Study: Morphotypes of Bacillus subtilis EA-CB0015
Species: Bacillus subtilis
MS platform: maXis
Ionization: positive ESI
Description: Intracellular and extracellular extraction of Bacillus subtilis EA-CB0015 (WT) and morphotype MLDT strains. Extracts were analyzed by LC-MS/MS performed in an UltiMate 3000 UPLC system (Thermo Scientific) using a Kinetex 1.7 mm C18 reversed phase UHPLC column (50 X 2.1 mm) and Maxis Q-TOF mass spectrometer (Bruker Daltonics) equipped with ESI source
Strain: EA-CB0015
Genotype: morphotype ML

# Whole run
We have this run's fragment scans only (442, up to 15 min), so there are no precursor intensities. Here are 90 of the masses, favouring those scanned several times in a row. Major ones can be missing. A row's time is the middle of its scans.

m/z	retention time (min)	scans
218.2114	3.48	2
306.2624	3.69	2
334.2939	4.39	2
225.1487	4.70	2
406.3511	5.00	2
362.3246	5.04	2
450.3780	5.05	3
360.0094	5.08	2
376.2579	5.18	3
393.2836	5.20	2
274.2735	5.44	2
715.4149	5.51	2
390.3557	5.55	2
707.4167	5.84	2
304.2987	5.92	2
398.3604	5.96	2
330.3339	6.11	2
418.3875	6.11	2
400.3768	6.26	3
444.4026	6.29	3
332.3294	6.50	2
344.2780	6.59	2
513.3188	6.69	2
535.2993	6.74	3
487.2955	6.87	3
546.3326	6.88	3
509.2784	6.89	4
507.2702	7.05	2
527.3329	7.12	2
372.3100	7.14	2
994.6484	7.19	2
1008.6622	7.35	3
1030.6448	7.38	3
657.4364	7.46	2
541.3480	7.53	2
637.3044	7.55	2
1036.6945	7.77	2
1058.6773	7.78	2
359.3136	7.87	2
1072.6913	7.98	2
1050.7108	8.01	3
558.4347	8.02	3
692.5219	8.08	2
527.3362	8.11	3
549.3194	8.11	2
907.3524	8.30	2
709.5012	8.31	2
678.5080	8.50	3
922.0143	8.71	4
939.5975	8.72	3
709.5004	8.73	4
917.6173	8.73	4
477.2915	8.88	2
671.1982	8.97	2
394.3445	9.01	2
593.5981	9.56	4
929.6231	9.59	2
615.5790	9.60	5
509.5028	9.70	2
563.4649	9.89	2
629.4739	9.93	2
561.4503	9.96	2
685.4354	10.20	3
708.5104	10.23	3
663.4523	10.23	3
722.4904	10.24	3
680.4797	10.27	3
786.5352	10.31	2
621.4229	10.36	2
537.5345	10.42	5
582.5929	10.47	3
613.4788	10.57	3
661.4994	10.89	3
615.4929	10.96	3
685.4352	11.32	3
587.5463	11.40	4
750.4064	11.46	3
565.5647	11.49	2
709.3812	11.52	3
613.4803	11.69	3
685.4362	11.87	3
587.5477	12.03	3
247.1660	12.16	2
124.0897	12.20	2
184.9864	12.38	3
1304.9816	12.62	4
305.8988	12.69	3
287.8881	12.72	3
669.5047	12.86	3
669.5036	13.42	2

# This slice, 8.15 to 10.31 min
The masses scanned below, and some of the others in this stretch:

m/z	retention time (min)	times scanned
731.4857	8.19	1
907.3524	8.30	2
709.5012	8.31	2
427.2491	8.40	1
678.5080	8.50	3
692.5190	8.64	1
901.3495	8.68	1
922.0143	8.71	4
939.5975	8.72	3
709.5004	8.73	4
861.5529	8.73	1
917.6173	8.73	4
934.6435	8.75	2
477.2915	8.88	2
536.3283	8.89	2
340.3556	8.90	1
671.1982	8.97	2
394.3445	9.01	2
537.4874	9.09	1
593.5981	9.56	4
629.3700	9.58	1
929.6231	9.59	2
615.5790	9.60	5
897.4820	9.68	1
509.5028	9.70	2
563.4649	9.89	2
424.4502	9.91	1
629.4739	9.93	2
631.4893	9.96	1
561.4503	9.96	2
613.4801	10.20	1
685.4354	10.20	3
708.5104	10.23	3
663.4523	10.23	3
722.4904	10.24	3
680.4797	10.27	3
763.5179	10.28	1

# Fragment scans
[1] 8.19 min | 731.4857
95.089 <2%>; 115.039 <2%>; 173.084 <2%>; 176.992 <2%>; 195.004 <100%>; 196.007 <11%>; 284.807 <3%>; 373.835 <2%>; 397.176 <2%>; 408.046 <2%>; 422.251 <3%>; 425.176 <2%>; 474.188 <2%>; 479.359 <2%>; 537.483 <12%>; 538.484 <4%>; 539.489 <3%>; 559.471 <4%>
C37H73NaO10P+; most likely C37H73O10P as [M+Na]+. No structure assigned. (p = 0.94) Likely class: Glycerophospholipids.

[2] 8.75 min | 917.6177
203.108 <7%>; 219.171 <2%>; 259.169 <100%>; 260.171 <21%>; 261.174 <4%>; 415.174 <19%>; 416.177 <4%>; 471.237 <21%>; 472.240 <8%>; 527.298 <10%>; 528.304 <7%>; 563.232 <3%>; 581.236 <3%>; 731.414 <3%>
[M+H]+ of C56H84O10, probably CC(C)(C)c1cc(CCC(=O)OCC(CO)(COC(=O)CCc2cc(C(C)(C)C)c(O)c(C(C)(C)C)c2)COC(=O)CCc2cc(C(C)(C)C)c(O)c(C(C)(C)C)c2)cc(C(C)(C)C)c1O. (p = 0.72).
Peaks: m/z 203.108 C13H15O2+ | m/z 259.169 C17H23O2+ | m/z 415.174 C23H27O7+ | m/z 527.298 C31H43O7+
Possible structures for C56H84O10 [M+H]+ (probability): CC(C)(C)c1cc(CCC(=O)OCC(CO)(COC(=O)CCc2cc(C(C)(C)C)c(O)c(C(C)(C)C)c2)COC(=O)CCc2cc(C(C)(C)C)c(O)c(C(C)(C)C)c2)cc(C(C)(C)C)c1O, p=0.72 | other, p=0.28

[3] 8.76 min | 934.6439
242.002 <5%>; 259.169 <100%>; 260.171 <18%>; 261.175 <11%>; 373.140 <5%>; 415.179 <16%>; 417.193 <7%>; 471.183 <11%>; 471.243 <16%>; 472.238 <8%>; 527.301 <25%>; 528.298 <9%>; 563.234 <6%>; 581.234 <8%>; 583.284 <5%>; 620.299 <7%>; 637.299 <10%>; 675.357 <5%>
Appears at about the same time as scan 2, and together they fit one molecule, C56H84O10, as [M+H]+ there and [M+NH4]+ here. [M+NH4]+ of C56H84O10; best candidate, uncertain: CC(C)(C)c1cc(CCC(=O)OCC(CO)(COC(=O)CCc2cc(C(C)(C)C)c(O)c(C(C)(C)C)c2)COC(=O)CCc2cc(C(C)(C)C)c(O)c(C(C)(C)C)c2)cc(C(C)(C)C)c1O. A better scan would help confirm this. (p = 0.68).
Peaks: m/z 259.169 C17H23O2+ | m/z 417.193 C23H29O7+ | m/z 471.183 C29H27O6+ | m/z 472.238 C26H34NO7+ | m/z 527.301 C31H43O7+ | m/z 528.298 C30H42NO7+ | m/z 637.299 C36H45O10+
Possible structures for C56H84O10 [M+NH4]+ (probability): CC(C)(C)c1cc(CCC(=O)OCC(CO)(COC(=O)CCc2cc(C(C)(C)C)c(O)c(C(C)(C)C)c2)COC(=O)CCc2cc(C(C)(C)C)c(O)c(C(C)(C)C)c2)cc(C(C)(C)C)c1O, p=0.68 | other, p=0.32

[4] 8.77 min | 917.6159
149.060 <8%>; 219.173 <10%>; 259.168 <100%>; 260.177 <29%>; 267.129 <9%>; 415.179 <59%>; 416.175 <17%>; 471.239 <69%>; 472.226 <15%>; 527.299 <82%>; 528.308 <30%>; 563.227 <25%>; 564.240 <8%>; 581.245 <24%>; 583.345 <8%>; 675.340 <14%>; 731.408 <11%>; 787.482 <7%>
Best ion formula, uncertain: C56H85O10+. (p = 0.82).
Peaks: m/z 149.060 C9H9O2+ | m/z 415.179 C23H27O7+ | m/z 471.239 C27H35O7+ | m/z 527.299 C31H43O7+ | m/z 563.227 C32H35O9+ | m/z 581.245 C32H37O10+ | m/z 787.482 C48H67O9+

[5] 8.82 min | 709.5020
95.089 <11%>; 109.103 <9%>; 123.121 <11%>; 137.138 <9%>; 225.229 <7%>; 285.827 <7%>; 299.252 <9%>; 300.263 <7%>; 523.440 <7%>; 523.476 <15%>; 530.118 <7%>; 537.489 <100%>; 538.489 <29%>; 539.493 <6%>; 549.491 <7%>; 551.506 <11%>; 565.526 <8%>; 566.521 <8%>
C37H74O10P+; most likely C37H73O10P as [M+H]+. No structure assigned. (p = 0.75).
Peaks: m/z 109.103 C8H13+ | m/z 523.440 C32H59O5+ | m/z 523.476 C33H63O4+ | m/z 537.489 C34H65O4+ | m/z 549.491 C35H65O4+ | m/z 551.506 C35H67O4+

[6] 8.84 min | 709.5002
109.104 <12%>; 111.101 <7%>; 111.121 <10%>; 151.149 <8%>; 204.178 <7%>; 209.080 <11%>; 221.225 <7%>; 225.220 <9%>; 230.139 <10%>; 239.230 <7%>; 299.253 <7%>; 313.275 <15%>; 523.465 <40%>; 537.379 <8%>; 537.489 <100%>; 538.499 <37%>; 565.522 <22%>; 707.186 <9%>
C37H74O10P+; most likely C37H73O10P as [M+H]+. No structure assigned. (p = 0.75).
Peaks: m/z 151.149 C11H19+ | m/z 209.080 C11H13O4+ | m/z 313.275 C19H37O3+ | m/z 537.489 C34H65O4+ | m/z 565.522 C36H69O4+

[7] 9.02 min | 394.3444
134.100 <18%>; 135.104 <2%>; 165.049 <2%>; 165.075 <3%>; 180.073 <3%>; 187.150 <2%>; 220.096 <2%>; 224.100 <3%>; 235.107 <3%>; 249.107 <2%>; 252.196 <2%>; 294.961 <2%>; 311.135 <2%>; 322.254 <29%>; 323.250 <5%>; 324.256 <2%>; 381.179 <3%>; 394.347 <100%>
Composition C28H44N+; not identified further. A better scan would help confirm this.

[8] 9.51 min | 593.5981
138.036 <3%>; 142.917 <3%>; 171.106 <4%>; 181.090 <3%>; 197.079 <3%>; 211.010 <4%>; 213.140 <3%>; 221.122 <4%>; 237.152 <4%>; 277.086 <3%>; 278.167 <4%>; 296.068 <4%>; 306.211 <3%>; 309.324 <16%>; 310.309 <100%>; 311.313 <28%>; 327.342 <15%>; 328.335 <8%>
C38H77N2O2+; most likely C38H76N2O2 as [M+H]+. No structure assigned. A better scan would help confirm this. (p = 0.71).
Peaks: m/z 310.309 C20H40NO+
Possible structures for C38H76N2O2 [M+H]+ (probability): CCCCCCCCCCCCCCCCCC(=O)NCCNC(=O)CCCCCCCCCCCCCCCCC, p=0.39 | CC(C)CCCCCCCCCCCCCCC(=O)NCCNC(=O)CCCCCCCCCCCCCCC(C)C, p=0.04 | other, p=0.57

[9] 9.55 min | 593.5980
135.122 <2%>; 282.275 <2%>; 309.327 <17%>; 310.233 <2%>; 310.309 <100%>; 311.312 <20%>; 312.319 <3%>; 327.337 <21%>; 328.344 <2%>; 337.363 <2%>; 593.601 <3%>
[M+H]+ of C38H76N2O2; a weak lead is CCCCCCCCCCCCCCCCCC(=O)NCCNC(=O)CCCCCCCCCCCCCCCCC or something close to it. A better scan would help confirm this. (p = 0.61).
Peaks: m/z 309.327 C20H41N2+ | m/z 310.309 C20H40NO+ | m/z 327.337 C20H43N2O+ | m/z 593.601 C38H77N2O2+ precursor

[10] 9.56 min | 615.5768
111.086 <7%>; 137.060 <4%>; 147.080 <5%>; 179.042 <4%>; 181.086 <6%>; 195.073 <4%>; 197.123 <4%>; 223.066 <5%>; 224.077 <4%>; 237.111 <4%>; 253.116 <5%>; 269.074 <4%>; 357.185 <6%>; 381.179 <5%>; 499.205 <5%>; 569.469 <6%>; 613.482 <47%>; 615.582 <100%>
Comes out with scan 9, and together they fit one molecule, C38H76N2O2, as [M+H]+ there and [M+Na]+ here. That would make the ion C38H76N2NaO2+.

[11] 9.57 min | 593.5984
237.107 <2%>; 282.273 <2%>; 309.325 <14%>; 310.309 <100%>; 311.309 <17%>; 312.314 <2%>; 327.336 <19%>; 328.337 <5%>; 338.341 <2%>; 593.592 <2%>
Likely CCCCCCCCCCCCCCCCCC(=O)NCCNC(=O)CCCCCCCCCCCCCCCCC or a close isomer (C38H76N2O2, [M+H]+). (p = 0.75).
Peaks: m/z 309.325 C20H41N2+ | m/z 310.309 C20H40NO+ | m/z 327.336 C20H43N2O+

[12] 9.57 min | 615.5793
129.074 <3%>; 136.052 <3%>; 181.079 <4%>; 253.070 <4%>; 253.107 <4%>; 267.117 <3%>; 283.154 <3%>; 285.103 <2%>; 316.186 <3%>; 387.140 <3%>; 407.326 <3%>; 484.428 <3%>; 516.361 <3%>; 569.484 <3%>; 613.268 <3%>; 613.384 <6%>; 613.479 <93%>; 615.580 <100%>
Appears at about the same time as scan 11, and together they fit one molecule, C38H76N2O2, as [M+H]+ there and [M+Na]+ here. That would make the ion C38H76N2NaO2+.

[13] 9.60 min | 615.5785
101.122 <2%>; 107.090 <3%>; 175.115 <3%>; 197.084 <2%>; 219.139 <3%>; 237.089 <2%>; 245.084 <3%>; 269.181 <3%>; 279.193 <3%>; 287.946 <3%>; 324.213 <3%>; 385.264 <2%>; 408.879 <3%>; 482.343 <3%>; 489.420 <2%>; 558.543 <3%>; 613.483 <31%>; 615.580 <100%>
Appears at about the same time as scan 11, and together they fit one molecule, C38H76N2O2, as [M+H]+ there and [M+Na]+ here. That would make the ion C38H76N2NaO2+.

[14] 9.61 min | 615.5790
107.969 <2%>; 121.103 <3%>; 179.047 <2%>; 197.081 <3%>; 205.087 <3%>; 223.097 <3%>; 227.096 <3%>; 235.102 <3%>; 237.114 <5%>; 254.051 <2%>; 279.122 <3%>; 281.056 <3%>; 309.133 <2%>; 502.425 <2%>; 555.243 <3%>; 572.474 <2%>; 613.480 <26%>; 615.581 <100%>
Elutes with scan 11, and together they fit one molecule, C38H76N2O2, as [M+H]+ there and [M+Na]+ here. That would make the ion C38H76N2NaO2+.

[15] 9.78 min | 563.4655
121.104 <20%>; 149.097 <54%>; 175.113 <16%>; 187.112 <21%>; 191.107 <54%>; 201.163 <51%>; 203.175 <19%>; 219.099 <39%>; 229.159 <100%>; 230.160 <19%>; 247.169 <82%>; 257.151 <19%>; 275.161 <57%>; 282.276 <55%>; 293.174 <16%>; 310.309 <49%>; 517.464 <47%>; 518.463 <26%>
C35H63O5+; most likely C35H62O5 as [M+H]+. No structure assigned. (p = 0.84).
Peaks: m/z 149.097 C10H13O+ | m/z 175.113 C12H15O+ | m/z 187.112 C13H15O+ | m/z 191.107 C12H15O2+ | m/z 201.163 C15H21+ | m/z 229.159 C16H21O+ | m/z 247.169 C16H23O2+ | m/z 293.174 C17H25O4+ | m/z 517.464 C34H61O3+ (loss of CH2O2)

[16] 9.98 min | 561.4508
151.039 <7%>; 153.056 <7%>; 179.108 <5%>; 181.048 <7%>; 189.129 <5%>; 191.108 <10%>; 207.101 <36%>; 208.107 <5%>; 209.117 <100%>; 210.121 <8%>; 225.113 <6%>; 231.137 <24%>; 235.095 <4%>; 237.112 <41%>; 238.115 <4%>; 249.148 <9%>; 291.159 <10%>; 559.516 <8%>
C35H61O5+; most likely C35H60O5 as [M+H]+. No structure assigned. (p = 0.80).
Peaks: m/z 151.039 C8H7O3+ | m/z 153.056 C8H9O3+ | m/z 179.108 C11H15O2+ | m/z 181.048 C9H9O4+ | m/z 189.129 C13H17O+ | m/z 191.108 C12H15O2+ | m/z 207.101 C12H15O3+ | m/z 209.117 C12H17O3+ | m/z 225.113 C12H17O4+ | m/z 231.137 C15H19O2+ | m/z 237.112 C13H17O4+ | m/z 249.148 C15H21O3+ | m/z 291.159 C17H23O4+

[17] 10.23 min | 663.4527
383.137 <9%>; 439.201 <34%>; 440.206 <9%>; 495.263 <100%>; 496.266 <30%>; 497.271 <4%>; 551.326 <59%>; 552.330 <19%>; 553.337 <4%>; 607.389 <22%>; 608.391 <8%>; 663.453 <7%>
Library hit: Tris(2,4-di-tert-butylphenyl)phosphate; C42H63O4P; [M+H]+; CC(C)(C)c1ccc(OP(=O)(Oc2ccc(C(C)(C)C)cc2C(C)(C)C)Oc2ccc(C(C)(C)C)cc2C(C)(C)C)c(C(C)(C)C)c1.
Peaks: m/z 439.201 C26H32O4P+ | m/z 495.263 C30H40O4P+ | m/z 551.326 C34H48O4P+ | m/z 607.389 C38H56O4P+ (loss of C4H8) | m/z 663.453 C42H64O4P+ precursor

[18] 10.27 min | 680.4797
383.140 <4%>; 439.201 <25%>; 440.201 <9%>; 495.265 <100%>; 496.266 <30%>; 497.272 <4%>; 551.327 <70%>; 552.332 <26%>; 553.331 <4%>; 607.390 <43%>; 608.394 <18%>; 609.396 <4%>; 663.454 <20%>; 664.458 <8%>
Elutes with scan 17, and the two masses fit one molecule, C42H63O4P, as [M+H]+ there and [M+NH4]+ here. [M+NH4]+ of C42H63O4P, probably Tris(2,4-di-tert-butylphenyl)phosphate, CC(C)(C)c1ccc(OP(=O)(Oc2ccc(C(C)(C)C)cc2C(C)(C)C)Oc2ccc(C(C)(C)C)cc2C(C)(C)C)c(C(C)(C)C)c1. (p = 0.80).
Peaks: m/z 439.201 C26H32O4P+ | m/z 495.265 C30H40O4P+ | m/z 551.327 C34H48O4P+ | m/z 607.390 C38H56O4P+ (loss of C4H11N) | m/z 663.454 C42H64O4P+ (loss of NH3)
Possible structures for C42H63O4P [M+NH4]+ (probability): Tris(2,4-di-tert-butylphenyl)phosphate, CC(C)(C)c1ccc(OP(=O)(Oc2ccc(C(C)(C)C)cc2C(C)(C)C)Oc2ccc(C(C)(C)C)cc2C(C)(C)C)c(C(C)(C)C)c1, p=0.80 | other, p=0.20

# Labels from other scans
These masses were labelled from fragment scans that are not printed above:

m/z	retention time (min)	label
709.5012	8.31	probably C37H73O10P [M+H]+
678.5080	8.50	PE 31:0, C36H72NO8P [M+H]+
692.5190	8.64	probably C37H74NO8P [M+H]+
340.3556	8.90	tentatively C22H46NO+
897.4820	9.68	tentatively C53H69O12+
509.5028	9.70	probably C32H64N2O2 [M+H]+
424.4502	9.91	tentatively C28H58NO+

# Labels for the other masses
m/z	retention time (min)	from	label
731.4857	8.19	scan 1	probably C37H73O10P [M+Na]+
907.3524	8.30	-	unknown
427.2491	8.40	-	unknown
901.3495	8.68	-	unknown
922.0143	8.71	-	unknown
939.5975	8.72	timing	probably [M+Na]+ of the molecule that gives 917.6173 (C56H84O10), usually a lab contaminant
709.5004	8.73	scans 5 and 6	probably C37H73O10P [M+H]+
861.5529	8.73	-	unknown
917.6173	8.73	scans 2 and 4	likely CC(C)(C)c1cc(CCC(=O)OCC(CO)(COC(=O)CCc2cc(C(C)(C)C)c(O)c(C(C)(C)C)c2)COC(=O)CCc2cc(C(C)(C)C)c(O)c(C(C)(C)C)c2)cc(C(C)(C)C)c1O, C56H84O10 [M+H]+, usually a lab contaminant
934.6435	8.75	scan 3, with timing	probably [M+NH4]+ of the molecule that gives 917.6173 (C56H84O10), usually a lab contaminant
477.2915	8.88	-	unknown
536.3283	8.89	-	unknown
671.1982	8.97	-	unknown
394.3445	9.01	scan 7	probably C28H44N+
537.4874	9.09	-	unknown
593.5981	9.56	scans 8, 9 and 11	likely CCCCCCCCCCCCCCCCCC(=O)NCCNC(=O)CCCCCCCCCCCCCCCCC or an isomer, C38H76N2O2 [M+H]+, usually a lab contaminant
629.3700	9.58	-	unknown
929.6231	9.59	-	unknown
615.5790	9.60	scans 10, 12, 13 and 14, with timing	probably [M+Na]+ of the molecule that gives 593.5981 (C38H76N2O2), usually a lab contaminant
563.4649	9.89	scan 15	probably C35H62O5 [M+H]+
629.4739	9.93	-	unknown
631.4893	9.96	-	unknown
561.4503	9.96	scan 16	probably C35H60O5 [M+H]+
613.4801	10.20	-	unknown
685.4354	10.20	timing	probably [M+Na]+ of the molecule that gives 663.4523 (putatively Tris(2,4-di-tert-butylphenyl)phosphate), usually a lab contaminant
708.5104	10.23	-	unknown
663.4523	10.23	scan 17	putatively Tris(2,4-di-tert-butylphenyl)phosphate, C42H63O4P [M+H]+, usually a lab contaminant
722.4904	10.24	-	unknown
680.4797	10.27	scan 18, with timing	probably [M+NH4]+ of the molecule that gives 663.4523 (putatively Tris(2,4-di-tert-butylphenyl)phosphate), usually a lab contaminant
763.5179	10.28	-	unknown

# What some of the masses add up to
- At 8.73 min, 3 masses probably come from one molecule, likely CC(C)(C)c1cc(CCC(=O)OCC(CO)(COC(=O)CCc2cc(C(C)(C)C)c(O)c(C(C)(C)C)c2)COC(=O)CCc2cc(C(C)(C)C)c(O)c(C(C)(C)C)c2)cc(C(C)(C)C)c1O (C56H84O10), usually a lab contaminant: 917.6173 [M+H]+, 939.5975 [M+Na]+ and 934.6435 [M+NH4]+.
- At 9.56 min, 2 masses probably come from one molecule, likely CCCCCCCCCCCCCCCCCC(=O)NCCNC(=O)CCCCCCCCCCCCCCCCC or an isomer (C38H76N2O2), usually a lab contaminant: 593.5981 [M+H]+ and 615.5790 [M+Na]+.
- At 10.23 min, 3 masses probably come from one molecule, putatively Tris(2,4-di-tert-butylphenyl)phosphate (C42H63O4P), usually a lab contaminant: 663.4523 [M+H]+, 685.4354 [M+Na]+ and 680.4797 [M+NH4]+.